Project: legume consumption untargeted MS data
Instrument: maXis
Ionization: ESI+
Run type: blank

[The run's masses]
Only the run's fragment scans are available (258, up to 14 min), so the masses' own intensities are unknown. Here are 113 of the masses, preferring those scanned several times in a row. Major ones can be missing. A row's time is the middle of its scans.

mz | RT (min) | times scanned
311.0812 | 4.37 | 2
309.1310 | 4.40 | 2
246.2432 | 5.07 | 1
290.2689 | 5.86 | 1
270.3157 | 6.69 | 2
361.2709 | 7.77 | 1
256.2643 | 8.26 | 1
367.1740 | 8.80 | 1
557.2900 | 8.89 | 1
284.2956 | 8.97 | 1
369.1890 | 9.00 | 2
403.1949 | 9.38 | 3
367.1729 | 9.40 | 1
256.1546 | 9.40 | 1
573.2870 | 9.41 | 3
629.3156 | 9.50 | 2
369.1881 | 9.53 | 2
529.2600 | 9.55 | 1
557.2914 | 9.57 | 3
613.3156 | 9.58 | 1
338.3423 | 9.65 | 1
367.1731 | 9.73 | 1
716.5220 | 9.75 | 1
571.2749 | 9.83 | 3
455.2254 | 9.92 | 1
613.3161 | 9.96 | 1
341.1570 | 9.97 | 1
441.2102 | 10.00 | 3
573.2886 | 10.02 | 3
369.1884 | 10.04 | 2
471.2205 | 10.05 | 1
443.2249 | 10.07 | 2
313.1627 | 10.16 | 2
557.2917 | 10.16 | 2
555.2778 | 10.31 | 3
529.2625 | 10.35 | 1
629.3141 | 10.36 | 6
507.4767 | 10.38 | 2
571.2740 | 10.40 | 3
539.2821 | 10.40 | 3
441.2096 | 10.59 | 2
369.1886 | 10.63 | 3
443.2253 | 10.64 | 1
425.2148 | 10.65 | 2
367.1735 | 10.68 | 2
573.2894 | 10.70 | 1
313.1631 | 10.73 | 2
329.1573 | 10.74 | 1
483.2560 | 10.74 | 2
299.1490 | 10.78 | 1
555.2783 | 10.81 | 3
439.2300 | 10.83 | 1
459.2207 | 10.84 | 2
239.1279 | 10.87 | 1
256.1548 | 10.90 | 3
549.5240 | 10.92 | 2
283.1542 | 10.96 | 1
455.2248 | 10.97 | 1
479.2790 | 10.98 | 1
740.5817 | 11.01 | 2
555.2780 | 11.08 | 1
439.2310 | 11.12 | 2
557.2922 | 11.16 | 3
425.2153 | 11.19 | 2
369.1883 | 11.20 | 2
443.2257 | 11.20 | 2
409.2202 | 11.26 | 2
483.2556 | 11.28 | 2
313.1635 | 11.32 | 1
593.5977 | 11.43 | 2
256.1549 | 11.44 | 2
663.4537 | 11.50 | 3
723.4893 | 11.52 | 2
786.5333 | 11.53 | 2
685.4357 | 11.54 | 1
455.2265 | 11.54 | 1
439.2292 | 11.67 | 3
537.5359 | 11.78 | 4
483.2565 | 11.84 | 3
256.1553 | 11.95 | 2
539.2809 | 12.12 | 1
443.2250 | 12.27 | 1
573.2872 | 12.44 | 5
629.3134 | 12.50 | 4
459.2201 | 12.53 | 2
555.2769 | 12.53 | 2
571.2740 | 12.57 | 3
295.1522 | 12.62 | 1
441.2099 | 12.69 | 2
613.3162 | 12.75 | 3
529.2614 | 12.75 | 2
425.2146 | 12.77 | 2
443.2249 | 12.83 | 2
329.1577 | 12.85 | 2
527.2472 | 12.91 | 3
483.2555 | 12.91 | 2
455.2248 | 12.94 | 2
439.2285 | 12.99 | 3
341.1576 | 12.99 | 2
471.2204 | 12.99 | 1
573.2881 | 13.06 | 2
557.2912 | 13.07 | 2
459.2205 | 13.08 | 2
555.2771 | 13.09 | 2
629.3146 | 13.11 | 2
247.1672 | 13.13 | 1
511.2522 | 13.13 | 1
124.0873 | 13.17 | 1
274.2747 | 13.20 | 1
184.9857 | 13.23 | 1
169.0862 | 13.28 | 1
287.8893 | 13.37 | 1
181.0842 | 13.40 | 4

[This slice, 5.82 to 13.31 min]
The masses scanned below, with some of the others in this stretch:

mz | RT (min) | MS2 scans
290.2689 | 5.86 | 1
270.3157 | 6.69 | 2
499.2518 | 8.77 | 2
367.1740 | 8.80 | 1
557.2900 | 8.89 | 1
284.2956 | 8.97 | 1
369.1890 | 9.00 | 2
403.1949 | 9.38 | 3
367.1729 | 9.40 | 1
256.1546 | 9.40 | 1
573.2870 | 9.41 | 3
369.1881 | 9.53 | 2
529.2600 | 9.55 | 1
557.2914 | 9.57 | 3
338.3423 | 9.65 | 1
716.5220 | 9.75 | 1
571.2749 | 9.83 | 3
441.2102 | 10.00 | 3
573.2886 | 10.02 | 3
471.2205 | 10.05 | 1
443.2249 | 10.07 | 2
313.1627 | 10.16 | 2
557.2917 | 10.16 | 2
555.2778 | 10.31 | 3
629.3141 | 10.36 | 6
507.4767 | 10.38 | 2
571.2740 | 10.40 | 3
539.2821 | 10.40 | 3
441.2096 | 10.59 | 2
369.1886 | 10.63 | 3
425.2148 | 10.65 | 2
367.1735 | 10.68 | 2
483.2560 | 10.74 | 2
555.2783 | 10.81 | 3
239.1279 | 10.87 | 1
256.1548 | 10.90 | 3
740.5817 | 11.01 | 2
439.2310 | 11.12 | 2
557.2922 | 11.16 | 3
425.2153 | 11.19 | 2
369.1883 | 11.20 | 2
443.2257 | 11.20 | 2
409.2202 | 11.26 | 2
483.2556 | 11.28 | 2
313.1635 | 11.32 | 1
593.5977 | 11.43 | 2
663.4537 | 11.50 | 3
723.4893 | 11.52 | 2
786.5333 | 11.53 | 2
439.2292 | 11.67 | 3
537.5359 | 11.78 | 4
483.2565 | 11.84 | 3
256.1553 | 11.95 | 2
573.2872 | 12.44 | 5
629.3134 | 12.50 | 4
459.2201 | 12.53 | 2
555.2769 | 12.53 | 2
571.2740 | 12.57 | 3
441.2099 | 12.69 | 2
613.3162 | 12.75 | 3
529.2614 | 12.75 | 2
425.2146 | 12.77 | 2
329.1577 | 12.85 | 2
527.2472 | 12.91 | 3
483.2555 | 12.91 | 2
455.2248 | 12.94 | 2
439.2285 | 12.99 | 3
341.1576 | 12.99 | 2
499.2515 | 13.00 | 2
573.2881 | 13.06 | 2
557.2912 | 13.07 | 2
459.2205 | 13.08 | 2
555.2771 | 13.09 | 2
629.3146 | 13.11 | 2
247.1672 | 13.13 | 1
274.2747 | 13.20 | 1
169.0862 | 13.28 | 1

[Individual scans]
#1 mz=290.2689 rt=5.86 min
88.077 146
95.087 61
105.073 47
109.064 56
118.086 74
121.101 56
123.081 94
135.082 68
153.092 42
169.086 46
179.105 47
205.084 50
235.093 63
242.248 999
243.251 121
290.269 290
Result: C16H36NO3+; most likely C16H35NO3 as [M+H]+. No structure assigned.
Peak assignments: 88.077 = C4H10NO+ | 95.087 = C7H11+ | 109.064 = C7H9O+ | 118.086 = C5H12NO2+ | 242.248 = C15H32NO+ loss of CH4O2 | 290.269 = C16H36NO3+ (precursor)
Chance of each structure for C16H35NO3 [M+H]+: N,N-bis(2-hydroxyethyl)dodecan-1-amine oxide, CCCCCCCCCCCC[N+]([O-])(CCO)CCO, p=46% | none of these, p=54%

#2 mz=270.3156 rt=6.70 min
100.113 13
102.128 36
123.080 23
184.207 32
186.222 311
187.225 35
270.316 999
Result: Composition C18H40N+; not identified further. Class: Organonitrogen compounds.
Peak assignments: 100.113 = C6H14N+ | 102.128 = C6H16N+ | 184.207 = C12H26N+ loss of C6H14 | 186.222 = C12H28N+ loss of C6H12 | 270.316 = C18H40N+ (precursor)

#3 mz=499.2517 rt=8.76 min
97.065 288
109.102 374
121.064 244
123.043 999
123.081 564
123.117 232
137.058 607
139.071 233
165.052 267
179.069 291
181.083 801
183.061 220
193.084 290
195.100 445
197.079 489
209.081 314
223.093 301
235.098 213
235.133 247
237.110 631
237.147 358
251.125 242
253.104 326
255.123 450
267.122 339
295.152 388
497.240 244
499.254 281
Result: By mass alone: 109.102 C8H13+. No confident formula. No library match.

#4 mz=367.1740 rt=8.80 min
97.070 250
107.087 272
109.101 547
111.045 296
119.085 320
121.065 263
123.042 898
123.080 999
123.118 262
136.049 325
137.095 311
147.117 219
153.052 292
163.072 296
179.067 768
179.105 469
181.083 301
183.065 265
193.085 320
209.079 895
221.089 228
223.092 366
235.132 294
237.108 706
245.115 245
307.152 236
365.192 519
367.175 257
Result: Best ion formula, uncertain: C17H28NaO7+. This spectrum alone may not be enough to confirm it.
Peak assignments: 107.087 = C8H11+ | 109.101 = C8H13+ | 111.045 = C6H7O2+ | 147.117 = C11H15+ | 153.052 = C6H10NaO3+ | 245.115 = C13H18NaO3+ | 307.152 = C15H24NaO5+ loss of C2H4O2 | 367.175 = C17H28NaO7+ (precursor)

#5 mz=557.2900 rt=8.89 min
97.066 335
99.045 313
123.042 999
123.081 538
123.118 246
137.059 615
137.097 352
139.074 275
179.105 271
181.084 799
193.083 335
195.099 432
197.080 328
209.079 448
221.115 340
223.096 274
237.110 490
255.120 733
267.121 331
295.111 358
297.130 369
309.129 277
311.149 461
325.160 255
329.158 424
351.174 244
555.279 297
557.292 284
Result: No confident formula. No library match.

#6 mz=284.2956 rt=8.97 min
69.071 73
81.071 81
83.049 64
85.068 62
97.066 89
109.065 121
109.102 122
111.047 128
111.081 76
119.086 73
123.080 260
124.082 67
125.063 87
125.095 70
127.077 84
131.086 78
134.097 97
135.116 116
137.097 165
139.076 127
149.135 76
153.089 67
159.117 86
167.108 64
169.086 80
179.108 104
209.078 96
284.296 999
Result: Best ion formula, uncertain: C18H38NO+.

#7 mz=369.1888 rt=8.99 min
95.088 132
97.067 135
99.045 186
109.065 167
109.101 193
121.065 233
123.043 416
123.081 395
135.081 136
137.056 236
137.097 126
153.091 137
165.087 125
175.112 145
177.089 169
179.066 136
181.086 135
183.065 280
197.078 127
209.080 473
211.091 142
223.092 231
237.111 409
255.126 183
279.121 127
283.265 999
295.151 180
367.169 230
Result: Best ion formula, uncertain: C19H29O7+. This spectrum alone may not be enough to confirm it.

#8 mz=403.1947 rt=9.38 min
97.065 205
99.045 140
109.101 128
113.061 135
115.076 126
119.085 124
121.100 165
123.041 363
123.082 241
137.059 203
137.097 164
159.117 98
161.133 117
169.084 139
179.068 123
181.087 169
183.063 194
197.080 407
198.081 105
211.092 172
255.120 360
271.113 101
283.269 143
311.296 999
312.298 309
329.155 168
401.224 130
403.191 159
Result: No confident formula. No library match.

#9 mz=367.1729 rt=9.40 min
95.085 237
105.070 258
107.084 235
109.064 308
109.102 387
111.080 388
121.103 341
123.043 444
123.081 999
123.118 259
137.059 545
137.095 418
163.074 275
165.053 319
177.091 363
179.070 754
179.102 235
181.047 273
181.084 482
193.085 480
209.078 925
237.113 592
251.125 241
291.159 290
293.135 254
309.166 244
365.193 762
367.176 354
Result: By mass alone: 109.102 C8H13+, 105.070 C8H9+. No confident formula. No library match.

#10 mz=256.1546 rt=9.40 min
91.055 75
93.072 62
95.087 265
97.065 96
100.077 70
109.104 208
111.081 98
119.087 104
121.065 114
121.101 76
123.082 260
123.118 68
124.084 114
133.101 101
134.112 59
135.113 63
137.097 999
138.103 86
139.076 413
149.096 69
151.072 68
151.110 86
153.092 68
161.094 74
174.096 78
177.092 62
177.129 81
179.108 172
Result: Composition C13H22NO4+; not identified further.
Peak assignments: 91.055 = C7H7+ | 95.087 = C7H11+ | 97.065 = C6H9O+ | 100.077 = C5H10NO+ | 111.081 = C7H11O+ | 119.087 = C9H11+ | 133.101 = C10H13+ | 139.076 = C8H11O2+ | 149.096 = C10H13O+ | 153.092 = C9H13O2+ | 177.129 = C12H17O+ loss of CH5NO3

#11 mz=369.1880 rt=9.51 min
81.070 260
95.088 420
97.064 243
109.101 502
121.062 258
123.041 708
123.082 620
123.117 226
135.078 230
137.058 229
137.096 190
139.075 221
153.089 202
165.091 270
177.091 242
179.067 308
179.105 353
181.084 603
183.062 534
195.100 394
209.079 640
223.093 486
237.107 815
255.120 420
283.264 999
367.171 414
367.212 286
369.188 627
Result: No confident formula. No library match.

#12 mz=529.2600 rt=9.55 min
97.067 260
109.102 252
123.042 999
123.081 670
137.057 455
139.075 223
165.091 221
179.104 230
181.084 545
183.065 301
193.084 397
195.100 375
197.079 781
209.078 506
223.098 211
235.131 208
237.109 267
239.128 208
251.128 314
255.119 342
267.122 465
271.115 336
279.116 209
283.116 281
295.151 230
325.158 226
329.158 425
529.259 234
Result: By mass alone: 109.102 C8H13+, 97.067 C6H9O+. No confident formula. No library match.

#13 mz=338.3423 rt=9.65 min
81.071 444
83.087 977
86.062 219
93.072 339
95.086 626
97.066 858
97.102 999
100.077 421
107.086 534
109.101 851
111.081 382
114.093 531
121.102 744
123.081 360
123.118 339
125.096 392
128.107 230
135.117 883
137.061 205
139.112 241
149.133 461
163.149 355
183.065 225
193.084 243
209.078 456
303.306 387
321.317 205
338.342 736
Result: Tentative: FA 22:1 amide (C22H43NO, [M+H]+). Compound class: fatty acid amide.
Peak assignments: 81.071 = C6H9+ | 83.087 = C6H11+ | 93.072 = C7H9+ | 95.086 = C7H11+ | 97.066 = C6H9O+ | 97.102 = C7H13+ | 100.077 = C5H10NO+ | 107.086 = C8H11+ | 109.101 = C8H13+ | 111.081 = C7H11O+ | 114.093 = C6H12NO+ | 125.096 = C8H13O+ | 128.107 = C7H14NO+ | 135.117 = C10H15+ | 139.112 = C9H15O+ | 149.133 = C11H17+ | 163.149 = C12H19+ | 303.306 = C22H39+ loss of H2O + NH3 | 321.317 = C22H41O+ loss of NH3 | 338.342 = C22H44NO+ (precursor)

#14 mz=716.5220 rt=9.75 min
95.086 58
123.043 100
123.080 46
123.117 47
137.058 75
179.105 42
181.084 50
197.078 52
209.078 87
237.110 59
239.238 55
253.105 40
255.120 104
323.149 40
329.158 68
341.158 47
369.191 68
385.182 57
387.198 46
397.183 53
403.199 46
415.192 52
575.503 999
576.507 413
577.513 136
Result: Level 3: PE 34:2 | C39H74NO8P | [M+H]+. Sum composition; the individual chains are not resolved.
Peak assignments: 95.086 = C7H11+ | 239.238 = C16H31O+ | 253.105 = C20H13+ | 575.503 = C37H67O4+

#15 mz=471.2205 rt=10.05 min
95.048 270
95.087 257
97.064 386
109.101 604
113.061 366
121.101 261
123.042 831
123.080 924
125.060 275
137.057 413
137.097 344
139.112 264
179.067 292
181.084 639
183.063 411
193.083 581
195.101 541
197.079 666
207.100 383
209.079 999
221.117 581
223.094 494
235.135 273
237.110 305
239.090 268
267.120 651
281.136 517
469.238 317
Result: By mass alone: 95.087 C7H11+. No confident formula. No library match.

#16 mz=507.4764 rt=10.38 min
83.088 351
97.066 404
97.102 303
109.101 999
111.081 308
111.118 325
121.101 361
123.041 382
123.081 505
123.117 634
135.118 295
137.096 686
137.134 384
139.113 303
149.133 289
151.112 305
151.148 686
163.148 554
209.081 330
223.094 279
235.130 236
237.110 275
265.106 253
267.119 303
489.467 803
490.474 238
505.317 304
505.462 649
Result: C33H63O3+ fits the precursor's mass; [M+H]+ of C33H62O3. Structure not assigned.
Peak assignments: 97.066 = C6H9O+ | 97.102 = C7H13+ | 109.101 = C8H13+ | 111.081 = C7H11O+ | 111.118 = C8H15+ | 135.118 = C10H15+ | 137.134 = C10H17+ | 139.113 = C9H15O+ | 149.133 = C11H17+ | 151.112 = C10H15O+ | 151.148 = C11H19+ | 163.148 = C12H19+ | 489.467 = C33H61O2+ loss of H2O

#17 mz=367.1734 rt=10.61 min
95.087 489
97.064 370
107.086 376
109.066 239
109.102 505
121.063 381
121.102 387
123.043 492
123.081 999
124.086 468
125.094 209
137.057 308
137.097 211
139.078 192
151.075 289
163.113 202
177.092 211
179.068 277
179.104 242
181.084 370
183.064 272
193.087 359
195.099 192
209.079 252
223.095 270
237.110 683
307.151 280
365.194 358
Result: Losses from the precursor: C2H4O2 to 307.151. By mass alone: 109.102 C8H13+, 107.086 C8H11+, 95.087 C7H11+. Tentative formulas, best first: C17H28NaO7+ 0.13. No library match.

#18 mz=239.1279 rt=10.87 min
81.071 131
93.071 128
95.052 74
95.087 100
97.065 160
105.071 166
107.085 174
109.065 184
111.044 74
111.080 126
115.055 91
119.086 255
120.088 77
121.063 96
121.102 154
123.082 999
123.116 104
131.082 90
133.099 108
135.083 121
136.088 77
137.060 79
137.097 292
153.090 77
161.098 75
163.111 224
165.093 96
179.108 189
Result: Composition C13H19O4+; not identified further.
Peak assignments: 81.071 = C6H9+ | 93.071 = C7H9+ | 95.087 = C7H11+ | 97.065 = C6H9O+ | 105.071 = C8H9+ | 107.085 = C8H11+ | 109.065 = C7H9O+ | 111.044 = C6H7O2+ | 115.055 = C9H7+ | 119.086 = C9H11+ | 135.083 = C9H11O+ | 161.098 = C11H13O+ loss of C2H6O3 | 165.093 = C10H13O2+ loss of C3H6O2

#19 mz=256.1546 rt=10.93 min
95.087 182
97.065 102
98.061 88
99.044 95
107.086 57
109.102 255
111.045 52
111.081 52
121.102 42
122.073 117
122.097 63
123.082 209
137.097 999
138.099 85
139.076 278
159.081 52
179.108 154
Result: Composition C13H22NO4+; not identified further.
Peak assignments: 95.087 = C7H11+ | 97.065 = C6H9O+ | 98.061 = C5H8NO+ | 99.044 = C5H7O2+ | 107.086 = C8H11+ | 109.102 = C8H13+ | 111.045 = C6H7O2+ | 111.081 = C7H11O+ | 122.097 = C8H12N+ | 139.076 = C8H11O2+ | 159.081 = C11H11O+

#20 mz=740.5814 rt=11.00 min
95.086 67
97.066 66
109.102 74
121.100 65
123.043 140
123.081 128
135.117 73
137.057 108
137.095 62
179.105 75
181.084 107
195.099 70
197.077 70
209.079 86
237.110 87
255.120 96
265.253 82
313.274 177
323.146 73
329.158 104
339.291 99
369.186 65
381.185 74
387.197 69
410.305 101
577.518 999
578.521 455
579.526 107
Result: By mass alone: 109.102 C8H13+. No confident formula. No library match.

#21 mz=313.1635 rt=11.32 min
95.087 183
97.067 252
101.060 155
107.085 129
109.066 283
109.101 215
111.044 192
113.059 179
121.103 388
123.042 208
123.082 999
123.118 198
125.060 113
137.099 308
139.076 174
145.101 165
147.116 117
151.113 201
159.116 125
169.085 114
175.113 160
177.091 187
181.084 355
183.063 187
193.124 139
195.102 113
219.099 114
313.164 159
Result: Best ion formula, uncertain: C16H25O6+. This spectrum alone may not be enough to confirm it.
Peak assignments: 95.087 = C7H11+ | 97.067 = C6H9O+ | 101.060 = C5H9O2+ | 107.085 = C8H11+ | 109.066 = C7H9O+ | 109.101 = C8H13+ | 111.044 = C6H7O2+ | 125.060 = C7H9O2+ | 139.076 = C8H11O2+ | 145.101 = C11H13+ | 147.116 = C11H15+ | 151.113 = C10H15O+ | 175.113 = C12H15O+ | 193.124 = C12H17O2+ | 313.164 = C16H25O6+ (precursor)

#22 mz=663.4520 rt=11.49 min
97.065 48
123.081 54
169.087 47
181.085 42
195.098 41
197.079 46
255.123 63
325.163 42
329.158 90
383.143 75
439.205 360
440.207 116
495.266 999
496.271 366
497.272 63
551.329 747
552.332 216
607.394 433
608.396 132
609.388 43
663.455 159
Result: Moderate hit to Tris(2,4-di-tert-butylphenyl)phosphate, C(C)(C)(C)c1cc(C(C)(C)C)ccc1OP(=O)(Oc1ccc(C(C)(C)C)cc1C(C)(C)C)Oc1ccc(C(C)(C)C)cc1C(C)(C)C; C42H63O4P as [M+H]+. The formula is firmer than the structure.
Peak assignments: 383.143 = C22H24O4P+ | 439.205 = C26H32O4P+ | 495.266 = C30H40O4P+ | 551.329 = C34H48O4P+ | 607.394 = C38H56O4P+ loss of C4H8 | 663.455 = C42H64O4P+ (precursor)

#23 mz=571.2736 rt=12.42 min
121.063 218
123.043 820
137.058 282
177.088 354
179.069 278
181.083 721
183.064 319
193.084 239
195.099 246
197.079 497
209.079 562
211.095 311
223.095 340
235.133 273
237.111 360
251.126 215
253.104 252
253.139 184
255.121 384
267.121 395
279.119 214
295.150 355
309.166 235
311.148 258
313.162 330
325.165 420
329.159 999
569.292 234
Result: Tentative formulas, best first: C26H44NaO12+ 0.12. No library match.

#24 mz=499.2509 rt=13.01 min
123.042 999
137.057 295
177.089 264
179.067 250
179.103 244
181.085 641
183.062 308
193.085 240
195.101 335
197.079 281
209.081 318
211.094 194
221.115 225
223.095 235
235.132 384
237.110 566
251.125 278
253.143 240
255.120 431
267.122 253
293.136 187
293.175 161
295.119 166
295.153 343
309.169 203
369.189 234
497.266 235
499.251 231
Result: Best ion formula, uncertain: C23H40NaO10+. This scan alone may not settle the call.
Peak assignments: 211.094 = C9H16NaO4+ | 221.115 = C11H18NaO3+ | 253.143 = C12H22NaO4+ | 293.136 = C14H22NaO5+ | 295.119 = C13H20NaO6+ | 369.189 = C17H30NaO7+ | 499.251 = C23H40NaO10+ (precursor)

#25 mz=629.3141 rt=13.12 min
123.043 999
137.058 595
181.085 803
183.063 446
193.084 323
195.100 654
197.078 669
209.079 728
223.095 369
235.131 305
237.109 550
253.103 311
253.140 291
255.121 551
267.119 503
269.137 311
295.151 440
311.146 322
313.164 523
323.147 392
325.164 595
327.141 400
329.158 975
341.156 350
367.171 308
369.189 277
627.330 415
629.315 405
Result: Tentative formulas, best first: C29H50NaO13+ 0.09. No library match.

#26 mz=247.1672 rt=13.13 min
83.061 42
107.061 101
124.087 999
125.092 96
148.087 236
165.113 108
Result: Best ion formula, uncertain: C12H19N6+.
Peak assignments: 83.061 = C4H7N2+ | 107.061 = C6H7N2+ | 148.087 = C8H10N3+ loss of C4H9N3

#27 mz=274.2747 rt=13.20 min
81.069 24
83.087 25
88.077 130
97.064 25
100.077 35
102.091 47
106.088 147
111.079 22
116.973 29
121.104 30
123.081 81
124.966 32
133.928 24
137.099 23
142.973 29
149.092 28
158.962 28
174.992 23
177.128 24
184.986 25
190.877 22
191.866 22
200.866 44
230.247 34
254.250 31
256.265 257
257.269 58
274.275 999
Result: Composition C16H36NO2+; not identified further.
Peak assignments: 81.069 = C6H9+ | 83.087 = C6H11+ | 88.077 = C4H10NO+ | 97.064 = C6H9O+ | 100.077 = C5H10NO+ | 102.091 = C5H12NO+ | 106.088 = C4H12NO2+ | 230.247 = C14H32NO+ loss of C2H4O | 256.265 = C16H34NO+ loss of H2O | 274.275 = C16H36NO2+ (precursor)
Chance of each structure: Lauryldiethanolamine, CCCCCCCCCCCCN(CCO)CCO as [M+H]+, p=36% | Palmitic acid, CCCCCCCCCCCCCCCC(=O)O as [M+NH4]+, p=25% | Methyl pentadecanoate, CCCCCCCCCCCCCCC(=O)OC as [M+NH4]+, p=5% | none of these, p=34%

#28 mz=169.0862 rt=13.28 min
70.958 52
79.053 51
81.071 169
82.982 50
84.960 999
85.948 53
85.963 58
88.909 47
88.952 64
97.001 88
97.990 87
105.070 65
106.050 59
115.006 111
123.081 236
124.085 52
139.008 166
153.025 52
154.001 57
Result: C9H13O3+; most likely C9H12O3 as [M+H]+. No structure assigned. Much of the strong signal is not assigned to this ion.

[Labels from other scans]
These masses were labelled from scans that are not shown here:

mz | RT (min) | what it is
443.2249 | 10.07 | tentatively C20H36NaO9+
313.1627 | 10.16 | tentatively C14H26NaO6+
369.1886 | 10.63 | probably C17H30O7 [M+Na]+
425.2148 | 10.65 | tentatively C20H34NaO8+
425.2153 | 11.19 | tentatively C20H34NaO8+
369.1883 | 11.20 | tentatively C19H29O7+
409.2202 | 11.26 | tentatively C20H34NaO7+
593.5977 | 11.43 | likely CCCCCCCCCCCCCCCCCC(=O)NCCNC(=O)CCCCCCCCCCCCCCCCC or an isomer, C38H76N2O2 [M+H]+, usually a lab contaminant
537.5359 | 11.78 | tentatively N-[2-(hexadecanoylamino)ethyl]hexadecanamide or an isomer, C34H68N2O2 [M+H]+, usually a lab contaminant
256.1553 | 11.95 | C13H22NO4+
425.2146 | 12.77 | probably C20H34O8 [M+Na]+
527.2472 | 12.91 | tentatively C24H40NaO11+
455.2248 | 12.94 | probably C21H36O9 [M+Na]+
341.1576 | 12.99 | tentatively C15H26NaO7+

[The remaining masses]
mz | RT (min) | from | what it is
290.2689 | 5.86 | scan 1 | probably C16H35NO3 [M+H]+
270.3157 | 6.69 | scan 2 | C18H40N+
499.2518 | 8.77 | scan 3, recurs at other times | unassigned (perhaps background, or a peak's tail)
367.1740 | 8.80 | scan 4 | tentatively C17H28NaO7+
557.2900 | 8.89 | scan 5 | unassigned
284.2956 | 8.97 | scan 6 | tentatively C18H38NO+
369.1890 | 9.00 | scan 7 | tentatively C19H29O7+
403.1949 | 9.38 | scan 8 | unassigned
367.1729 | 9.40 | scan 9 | unassigned
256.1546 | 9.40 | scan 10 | C13H22NO4+
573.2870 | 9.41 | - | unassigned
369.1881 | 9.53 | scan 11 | unassigned
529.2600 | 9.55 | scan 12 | unassigned
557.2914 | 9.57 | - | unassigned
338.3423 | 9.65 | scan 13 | tentatively FA 22:1 amide or an isomer, C22H43NO [M+H]+, usually a lab contaminant
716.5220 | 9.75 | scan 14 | PE 34:2, C39H74NO8P [M+H]+
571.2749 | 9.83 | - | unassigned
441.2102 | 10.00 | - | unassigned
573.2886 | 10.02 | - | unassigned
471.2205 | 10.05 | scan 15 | unassigned
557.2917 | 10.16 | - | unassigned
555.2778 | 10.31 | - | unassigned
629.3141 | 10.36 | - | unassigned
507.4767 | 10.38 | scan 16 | probably C33H62O3 [M+H]+
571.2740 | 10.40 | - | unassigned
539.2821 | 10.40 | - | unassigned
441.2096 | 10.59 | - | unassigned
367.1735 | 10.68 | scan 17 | unassigned
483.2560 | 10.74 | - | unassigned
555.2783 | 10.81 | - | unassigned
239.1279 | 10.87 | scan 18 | C13H19O4+
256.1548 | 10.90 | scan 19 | C13H22NO4+
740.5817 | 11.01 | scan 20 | unassigned
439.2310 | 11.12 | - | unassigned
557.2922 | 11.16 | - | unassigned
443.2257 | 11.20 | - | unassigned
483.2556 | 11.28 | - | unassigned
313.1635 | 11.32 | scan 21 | tentatively C16H25O6+
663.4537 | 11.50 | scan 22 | tentatively Tris(2,4-di-tert-butylphenyl)phosphate or an isomer, C42H63O4P [M+H]+, usually a lab contaminant
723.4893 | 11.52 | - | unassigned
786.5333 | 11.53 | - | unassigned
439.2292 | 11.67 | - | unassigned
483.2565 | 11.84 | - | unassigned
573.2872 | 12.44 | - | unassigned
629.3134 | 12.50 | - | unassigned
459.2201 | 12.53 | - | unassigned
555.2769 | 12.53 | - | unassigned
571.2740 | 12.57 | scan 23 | unassigned
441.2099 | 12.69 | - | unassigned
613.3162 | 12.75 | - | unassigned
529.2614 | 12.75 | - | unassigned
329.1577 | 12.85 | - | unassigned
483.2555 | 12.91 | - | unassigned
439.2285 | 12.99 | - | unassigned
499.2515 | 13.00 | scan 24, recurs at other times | tentatively C23H40NaO10+ (perhaps background, or a peak's tail)
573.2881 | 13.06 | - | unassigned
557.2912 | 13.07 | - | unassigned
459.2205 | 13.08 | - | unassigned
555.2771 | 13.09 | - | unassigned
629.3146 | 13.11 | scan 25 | unassigned
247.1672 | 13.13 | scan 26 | tentatively C12H19N6+
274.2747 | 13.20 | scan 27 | C16H36NO2+
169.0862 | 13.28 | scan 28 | probably C9H12O3 [M+H]+ (the spectrum may be mixed)